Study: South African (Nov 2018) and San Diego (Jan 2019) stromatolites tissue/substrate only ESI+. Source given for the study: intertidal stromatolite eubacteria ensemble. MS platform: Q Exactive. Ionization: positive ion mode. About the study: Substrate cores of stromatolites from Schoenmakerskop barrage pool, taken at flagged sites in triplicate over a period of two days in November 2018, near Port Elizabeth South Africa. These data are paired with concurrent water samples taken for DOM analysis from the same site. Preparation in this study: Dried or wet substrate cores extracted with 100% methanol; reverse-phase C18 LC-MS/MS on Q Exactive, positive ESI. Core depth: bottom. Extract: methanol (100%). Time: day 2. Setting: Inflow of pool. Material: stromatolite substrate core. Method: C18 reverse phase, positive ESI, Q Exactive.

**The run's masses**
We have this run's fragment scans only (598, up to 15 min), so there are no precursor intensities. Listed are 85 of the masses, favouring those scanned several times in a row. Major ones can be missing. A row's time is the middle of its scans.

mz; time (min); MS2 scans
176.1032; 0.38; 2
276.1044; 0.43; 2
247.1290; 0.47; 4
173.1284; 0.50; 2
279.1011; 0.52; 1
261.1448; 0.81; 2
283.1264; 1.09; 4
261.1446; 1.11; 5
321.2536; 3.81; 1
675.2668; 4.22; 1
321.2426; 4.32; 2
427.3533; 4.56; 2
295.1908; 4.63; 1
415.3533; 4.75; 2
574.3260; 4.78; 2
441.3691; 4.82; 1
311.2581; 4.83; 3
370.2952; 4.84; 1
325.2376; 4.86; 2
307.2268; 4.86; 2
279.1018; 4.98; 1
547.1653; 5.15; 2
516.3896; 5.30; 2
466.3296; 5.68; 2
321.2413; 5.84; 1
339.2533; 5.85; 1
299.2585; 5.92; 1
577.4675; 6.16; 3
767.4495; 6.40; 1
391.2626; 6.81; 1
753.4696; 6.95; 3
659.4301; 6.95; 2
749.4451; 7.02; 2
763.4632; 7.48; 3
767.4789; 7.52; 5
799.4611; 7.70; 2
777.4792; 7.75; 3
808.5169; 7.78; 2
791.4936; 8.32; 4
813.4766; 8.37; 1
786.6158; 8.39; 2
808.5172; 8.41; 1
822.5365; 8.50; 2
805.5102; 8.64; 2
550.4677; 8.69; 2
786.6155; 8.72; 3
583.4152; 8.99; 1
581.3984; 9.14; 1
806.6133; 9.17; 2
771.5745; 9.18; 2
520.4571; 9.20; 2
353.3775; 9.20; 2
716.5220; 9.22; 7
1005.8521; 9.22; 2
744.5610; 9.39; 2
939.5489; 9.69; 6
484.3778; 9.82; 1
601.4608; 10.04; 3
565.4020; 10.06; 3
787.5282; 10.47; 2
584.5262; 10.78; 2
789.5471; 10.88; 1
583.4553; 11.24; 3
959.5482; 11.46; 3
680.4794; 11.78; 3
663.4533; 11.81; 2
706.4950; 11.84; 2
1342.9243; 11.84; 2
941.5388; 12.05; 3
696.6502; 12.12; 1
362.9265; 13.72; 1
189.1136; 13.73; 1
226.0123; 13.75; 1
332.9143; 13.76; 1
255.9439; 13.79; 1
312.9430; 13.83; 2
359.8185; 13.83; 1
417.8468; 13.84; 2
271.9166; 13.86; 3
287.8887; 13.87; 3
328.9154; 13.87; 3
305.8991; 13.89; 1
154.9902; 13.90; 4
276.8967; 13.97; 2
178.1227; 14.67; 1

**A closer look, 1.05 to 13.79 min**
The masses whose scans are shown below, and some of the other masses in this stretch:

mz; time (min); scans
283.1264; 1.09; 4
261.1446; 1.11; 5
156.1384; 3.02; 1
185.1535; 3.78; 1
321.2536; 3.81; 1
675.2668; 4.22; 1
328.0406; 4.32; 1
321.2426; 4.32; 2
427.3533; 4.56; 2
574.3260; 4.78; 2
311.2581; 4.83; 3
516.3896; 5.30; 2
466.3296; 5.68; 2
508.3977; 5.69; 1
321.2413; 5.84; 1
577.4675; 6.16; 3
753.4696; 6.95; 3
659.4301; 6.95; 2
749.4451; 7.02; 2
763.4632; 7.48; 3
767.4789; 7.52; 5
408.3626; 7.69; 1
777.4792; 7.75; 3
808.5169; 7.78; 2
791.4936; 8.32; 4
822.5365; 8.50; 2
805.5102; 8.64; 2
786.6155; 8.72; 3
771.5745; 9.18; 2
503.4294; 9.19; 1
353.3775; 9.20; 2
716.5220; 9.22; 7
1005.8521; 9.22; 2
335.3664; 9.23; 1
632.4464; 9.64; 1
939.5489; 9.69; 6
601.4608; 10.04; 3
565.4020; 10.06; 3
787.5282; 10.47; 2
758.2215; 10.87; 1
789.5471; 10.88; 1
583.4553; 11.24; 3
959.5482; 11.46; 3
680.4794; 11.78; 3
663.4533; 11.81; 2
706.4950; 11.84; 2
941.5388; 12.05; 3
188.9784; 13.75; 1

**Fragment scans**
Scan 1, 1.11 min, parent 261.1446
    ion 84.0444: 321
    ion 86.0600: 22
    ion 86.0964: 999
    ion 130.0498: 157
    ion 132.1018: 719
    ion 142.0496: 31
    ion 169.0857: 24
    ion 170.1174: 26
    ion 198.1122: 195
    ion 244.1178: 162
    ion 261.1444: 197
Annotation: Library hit: gamma-Glutamylleucine; C11H20N2O5; [M+H]+; CC(C)CC(NC(=O)CCC(N)C(=O)O)C(=O)O. No standard was run, so an isomer is possible.
Annotated peaks:
261.1444: C11H21N2O5+ (precursor)
244.1178: C11H18NO5+ (NH3 lost)
198.1122: C10H16NO3+ (CH5NO2 lost)
170.1174: C9H16NO2+ (C2H5NO3 lost)
169.0857: C9H13O3+ (C2H8N2O2 lost)
142.0496: C6H8NO3+ (C5H13NO2 lost)
132.1018: C6H14NO2+ (C5H7NO3 lost)
130.0498: C5H8NO3+ (C6H13NO2 lost)
86.0964: C5H12N+ (C6H9NO5 lost)
86.0600: C4H8NO+ (C7H13NO4 lost)
84.0444: C4H6NO+ (C7H15NO4 lost)

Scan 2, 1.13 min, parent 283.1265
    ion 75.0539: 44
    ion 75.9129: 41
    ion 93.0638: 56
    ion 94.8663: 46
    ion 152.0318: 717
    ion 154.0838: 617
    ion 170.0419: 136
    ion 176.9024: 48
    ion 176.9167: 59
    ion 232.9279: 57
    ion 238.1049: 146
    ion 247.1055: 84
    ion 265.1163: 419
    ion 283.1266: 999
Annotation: Elutes with scan 1, and the two masses fit one molecule, C11H20N2O5, as [M+H]+ there and [M+Na]+ here. [M+Na]+ of C11H20N2O5; a weak lead is gamma-Glutamylleucine, CC(C)CC(NC(=O)CCC(N)C(=O)O)C(=O)O or something close to it. (p = 0.53).
Candidates for C11H20N2O5 [M+Na]+, with the chance of each:
gamma-Glutamylleucine, CC(C)CC(NC(=O)CCC(N)C(=O)O)C(=O)O (0.14)
gamma-Glu-Ile, CCC(C)C(NC(=O)CCC(N)C(=O)O)C(=O)O (0.05)
not listed (0.81)
Annotated peaks:
283.1266: C11H20N2NaO5+ (precursor)
265.1163: C11H18N2NaO4+ (H2O lost)
238.1049: C10H17NNaO4+ (CH3NO lost)
170.0419: C5H9NNaO4+ (C6H11NO lost)
154.0838: C6H13NNaO2+ (C5H7NO3 lost)
152.0318: C5H7NNaO3+ (C6H13NO2 lost)

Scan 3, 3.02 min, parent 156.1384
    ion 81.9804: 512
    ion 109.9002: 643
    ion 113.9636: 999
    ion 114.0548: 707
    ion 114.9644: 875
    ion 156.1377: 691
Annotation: Best ion formula, uncertain: C9H18NO+.

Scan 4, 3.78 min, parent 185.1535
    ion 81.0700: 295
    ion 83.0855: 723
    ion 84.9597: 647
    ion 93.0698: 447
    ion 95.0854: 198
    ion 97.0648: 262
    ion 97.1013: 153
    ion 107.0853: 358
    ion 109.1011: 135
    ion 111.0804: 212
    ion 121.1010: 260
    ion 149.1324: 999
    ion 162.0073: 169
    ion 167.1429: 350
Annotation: Likely formula C11H20O2 ([M+H]+, ion C11H21O2+). (p = 0.88).
Annotated peaks:
167.1429: C11H19O+ (H2O lost)
149.1324: C11H17+ (2 H2O lost)
121.1010: C9H13+
111.0804: C7H11O+ (C4H10O lost)
109.1011: C8H13+ (C3H8O2 lost)
107.0853: C8H11+
97.1013: C7H13+ (C4H8O2 lost)
97.0648: C6H9O+ (C5H12O lost)
95.0854: C7H11+ (C4H10O2 lost)
93.0698: C7H9+
83.0855: C6H11+ (C5H10O2 lost)
81.0700: C6H9+ (C5H12O2 lost)

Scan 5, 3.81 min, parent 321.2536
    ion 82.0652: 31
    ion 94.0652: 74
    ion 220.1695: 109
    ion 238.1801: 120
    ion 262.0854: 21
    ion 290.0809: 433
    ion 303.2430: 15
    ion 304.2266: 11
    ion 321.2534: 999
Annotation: Best ion formula, uncertain: C19H33N2O2+.

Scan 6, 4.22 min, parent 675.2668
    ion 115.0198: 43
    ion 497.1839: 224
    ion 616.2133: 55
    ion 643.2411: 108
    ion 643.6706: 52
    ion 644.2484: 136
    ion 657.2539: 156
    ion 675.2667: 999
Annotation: Mass differences fit H2O to 657.2539, CH4O to 643.2411.

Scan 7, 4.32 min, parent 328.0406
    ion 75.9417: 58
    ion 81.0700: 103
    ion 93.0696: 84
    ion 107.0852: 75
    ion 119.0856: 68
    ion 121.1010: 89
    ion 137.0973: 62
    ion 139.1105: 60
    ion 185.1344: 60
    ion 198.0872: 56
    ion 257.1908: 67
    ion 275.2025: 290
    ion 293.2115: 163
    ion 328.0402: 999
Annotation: Ion formula C18H11NNaO2S+; adduct and structure open. This ion alone may not settle the call.

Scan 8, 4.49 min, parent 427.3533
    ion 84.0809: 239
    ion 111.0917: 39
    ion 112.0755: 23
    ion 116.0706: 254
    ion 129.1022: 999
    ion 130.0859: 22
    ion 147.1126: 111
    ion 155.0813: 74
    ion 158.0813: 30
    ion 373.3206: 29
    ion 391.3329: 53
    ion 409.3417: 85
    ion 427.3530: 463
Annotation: A weak lead: FA 18:1;O amide of lysine, C24H46N2O4, [M+H]+. (p = 0.59).
Annotated peaks:
427.3530: C24H47N2O4+ (precursor)
409.3417: C24H45N2O3+ (H2O lost)
391.3329: C24H43N2O2+ (2 H2O lost)
155.0813: C7H11N2O2+
147.1126: C6H15N2O2+
129.1022: C6H13N2O+
116.0706: C5H10NO2+
84.0809: C5H10N+

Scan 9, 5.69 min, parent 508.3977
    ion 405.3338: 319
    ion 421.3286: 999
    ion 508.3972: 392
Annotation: Best ion formula, uncertain: C28H55NNaO5+. (p = 0.54).
Annotated peaks:
508.3972: C28H55NNaO5+ (precursor)
421.3286: C24H46NaO4+ (C4H9NO lost)
405.3338: C24H46NaO3+ (C4H9NO2 lost)

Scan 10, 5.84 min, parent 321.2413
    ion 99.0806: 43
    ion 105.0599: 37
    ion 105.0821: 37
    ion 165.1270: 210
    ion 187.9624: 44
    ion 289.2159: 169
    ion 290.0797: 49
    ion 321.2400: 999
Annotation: By mass alone: 99.0806 C6H11O+. Candidate ion formulas, none certain: C20H33O3+ 0.12.

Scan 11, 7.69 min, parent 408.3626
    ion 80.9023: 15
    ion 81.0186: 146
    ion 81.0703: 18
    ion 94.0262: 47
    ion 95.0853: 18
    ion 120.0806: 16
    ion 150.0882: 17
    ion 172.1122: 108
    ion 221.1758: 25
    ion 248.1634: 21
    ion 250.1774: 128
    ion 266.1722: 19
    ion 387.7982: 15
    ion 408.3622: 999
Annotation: By mass alone: 172.1122 C12H14N+, 120.0806 C8H10N+, 95.0853 C7H11+, 81.0703 C6H9+.

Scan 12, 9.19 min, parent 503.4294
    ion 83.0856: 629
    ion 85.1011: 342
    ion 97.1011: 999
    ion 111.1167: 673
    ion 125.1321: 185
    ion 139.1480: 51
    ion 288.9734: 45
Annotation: Candidate ion formulas, none certain: C29H59O6+ 0.60. Top candidate: [M+H]+ of C29H58O6. If C29H59O6+: assigned product ions: 139.1480 C10H19+, 125.1321 C9H17+, 111.1167 C8H15+, 97.1011 C7H13+, 85.1011 C6H13+, 83.0856 C6H11+.

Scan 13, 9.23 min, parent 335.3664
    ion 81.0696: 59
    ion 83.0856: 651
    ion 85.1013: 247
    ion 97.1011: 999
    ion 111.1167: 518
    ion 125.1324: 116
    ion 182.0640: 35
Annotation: Best ion formula, uncertain: C24H47+. (p = 0.89).
Annotated peaks:
125.1324: C9H17+
111.1167: C8H15+
97.1011: C7H13+
85.1013: C6H13+
83.0856: C6H11+
81.0696: C6H9+

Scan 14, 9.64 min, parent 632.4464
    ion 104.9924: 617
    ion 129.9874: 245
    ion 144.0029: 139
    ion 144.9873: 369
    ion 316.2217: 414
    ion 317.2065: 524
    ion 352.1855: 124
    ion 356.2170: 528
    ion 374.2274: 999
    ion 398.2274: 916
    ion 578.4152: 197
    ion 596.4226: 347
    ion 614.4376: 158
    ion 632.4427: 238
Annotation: Mass differences fit 2 H2O to 596.4226, 3 H2O to 578.4152.

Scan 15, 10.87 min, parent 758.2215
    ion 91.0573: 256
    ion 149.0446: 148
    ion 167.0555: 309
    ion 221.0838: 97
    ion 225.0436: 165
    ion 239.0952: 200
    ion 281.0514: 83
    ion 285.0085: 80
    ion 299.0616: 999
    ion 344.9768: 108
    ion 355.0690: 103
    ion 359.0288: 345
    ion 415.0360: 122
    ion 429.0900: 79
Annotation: Likely siloxane background ion. (p = 0.95)

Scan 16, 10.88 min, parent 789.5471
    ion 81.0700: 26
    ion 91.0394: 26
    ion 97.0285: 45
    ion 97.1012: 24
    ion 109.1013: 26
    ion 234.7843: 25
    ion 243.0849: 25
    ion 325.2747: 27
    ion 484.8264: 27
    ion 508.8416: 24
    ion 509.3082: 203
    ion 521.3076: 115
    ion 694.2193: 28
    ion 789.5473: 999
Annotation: By mass alone: 109.1013 C8H13+, 97.1012 C7H13+, 97.0285 C5H5O2+, 91.0394 C3H7O3+, 81.0700 C6H9+.

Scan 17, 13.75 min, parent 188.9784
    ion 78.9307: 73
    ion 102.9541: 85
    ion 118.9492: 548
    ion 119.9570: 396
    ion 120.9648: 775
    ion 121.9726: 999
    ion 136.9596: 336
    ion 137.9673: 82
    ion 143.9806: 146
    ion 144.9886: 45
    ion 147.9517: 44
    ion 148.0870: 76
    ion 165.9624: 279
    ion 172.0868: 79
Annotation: Likely inorganic or metal-containing ion. (p = 0.80)

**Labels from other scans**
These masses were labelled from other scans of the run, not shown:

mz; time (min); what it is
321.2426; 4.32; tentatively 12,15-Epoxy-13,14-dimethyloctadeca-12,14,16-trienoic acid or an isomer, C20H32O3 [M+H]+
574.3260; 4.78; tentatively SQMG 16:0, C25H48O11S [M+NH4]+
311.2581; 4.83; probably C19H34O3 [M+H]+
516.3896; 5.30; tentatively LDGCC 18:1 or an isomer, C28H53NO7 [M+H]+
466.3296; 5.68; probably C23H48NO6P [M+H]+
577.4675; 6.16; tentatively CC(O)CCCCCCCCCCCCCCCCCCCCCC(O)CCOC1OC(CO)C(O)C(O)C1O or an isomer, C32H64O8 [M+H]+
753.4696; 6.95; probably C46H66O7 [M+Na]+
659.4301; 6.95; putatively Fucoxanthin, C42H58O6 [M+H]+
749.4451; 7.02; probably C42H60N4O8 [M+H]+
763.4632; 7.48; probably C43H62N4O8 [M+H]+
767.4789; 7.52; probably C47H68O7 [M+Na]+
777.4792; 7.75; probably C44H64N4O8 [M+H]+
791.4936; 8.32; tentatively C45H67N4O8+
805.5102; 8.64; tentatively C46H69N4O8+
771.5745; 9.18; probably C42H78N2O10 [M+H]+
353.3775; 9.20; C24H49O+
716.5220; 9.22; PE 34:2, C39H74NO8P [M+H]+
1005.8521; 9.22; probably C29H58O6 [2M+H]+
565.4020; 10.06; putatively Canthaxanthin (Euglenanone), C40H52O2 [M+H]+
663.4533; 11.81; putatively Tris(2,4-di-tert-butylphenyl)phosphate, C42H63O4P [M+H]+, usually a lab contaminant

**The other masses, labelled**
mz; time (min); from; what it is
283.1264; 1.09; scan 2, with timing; probably [M+Na]+ of the molecule that gives 261.1446 (putatively gamma-Glutamylleucine or an isomer)
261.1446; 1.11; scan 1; putatively gamma-Glutamylleucine or an isomer, C11H20N2O5 [M+H]+
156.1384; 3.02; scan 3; tentatively C9H18NO+
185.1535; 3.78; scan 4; probably C11H20O2 [M+H]+
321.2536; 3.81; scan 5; tentatively C19H33N2O2+
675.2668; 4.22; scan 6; unknown
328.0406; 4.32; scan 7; probably C18H11NNaO2S+
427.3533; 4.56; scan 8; tentatively FA 18:1;O amide of lysine, C24H46N2O4 [M+H]+
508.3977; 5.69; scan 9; tentatively C28H55NNaO5+
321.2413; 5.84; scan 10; unknown
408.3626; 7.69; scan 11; unknown
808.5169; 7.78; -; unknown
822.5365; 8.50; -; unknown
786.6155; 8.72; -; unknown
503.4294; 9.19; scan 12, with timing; probably [M+H]+ of the molecule that gives 1005.8521 (C29H58O6)
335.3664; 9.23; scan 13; tentatively C24H47+
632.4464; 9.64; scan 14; unknown
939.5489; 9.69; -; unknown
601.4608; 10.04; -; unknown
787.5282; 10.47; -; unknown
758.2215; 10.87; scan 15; probably a siloxane background ion
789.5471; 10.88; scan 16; unknown
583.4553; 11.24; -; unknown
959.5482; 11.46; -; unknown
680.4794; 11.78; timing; probably [M+NH4]+ of the molecule that gives 663.4533 (putatively Tris(2,4-di-tert-butylphenyl)phosphate), usually a lab contaminant
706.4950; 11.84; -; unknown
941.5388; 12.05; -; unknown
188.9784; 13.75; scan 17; probably an inorganic or metal-containing ion

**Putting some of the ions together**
- At 1.11 min, 2 masses probably come from one molecule, putatively gamma-Glutamylleucine or an isomer (C11H20N2O5): 261.1446 [M+H]+ and 283.1264 [M+Na]+.
- At 9.22 min, 2 masses probably come from one molecule, C29H58O6: 1005.8521 [2M+H]+ and 503.4294 [M+H]+.
- At 11.81 min, 2 masses probably come from one molecule, putatively Tris(2,4-di-tert-butylphenyl)phosphate (C42H63O4P), usually a lab contaminant: 663.4533 [M+H]+ and 680.4794 [M+NH4]+.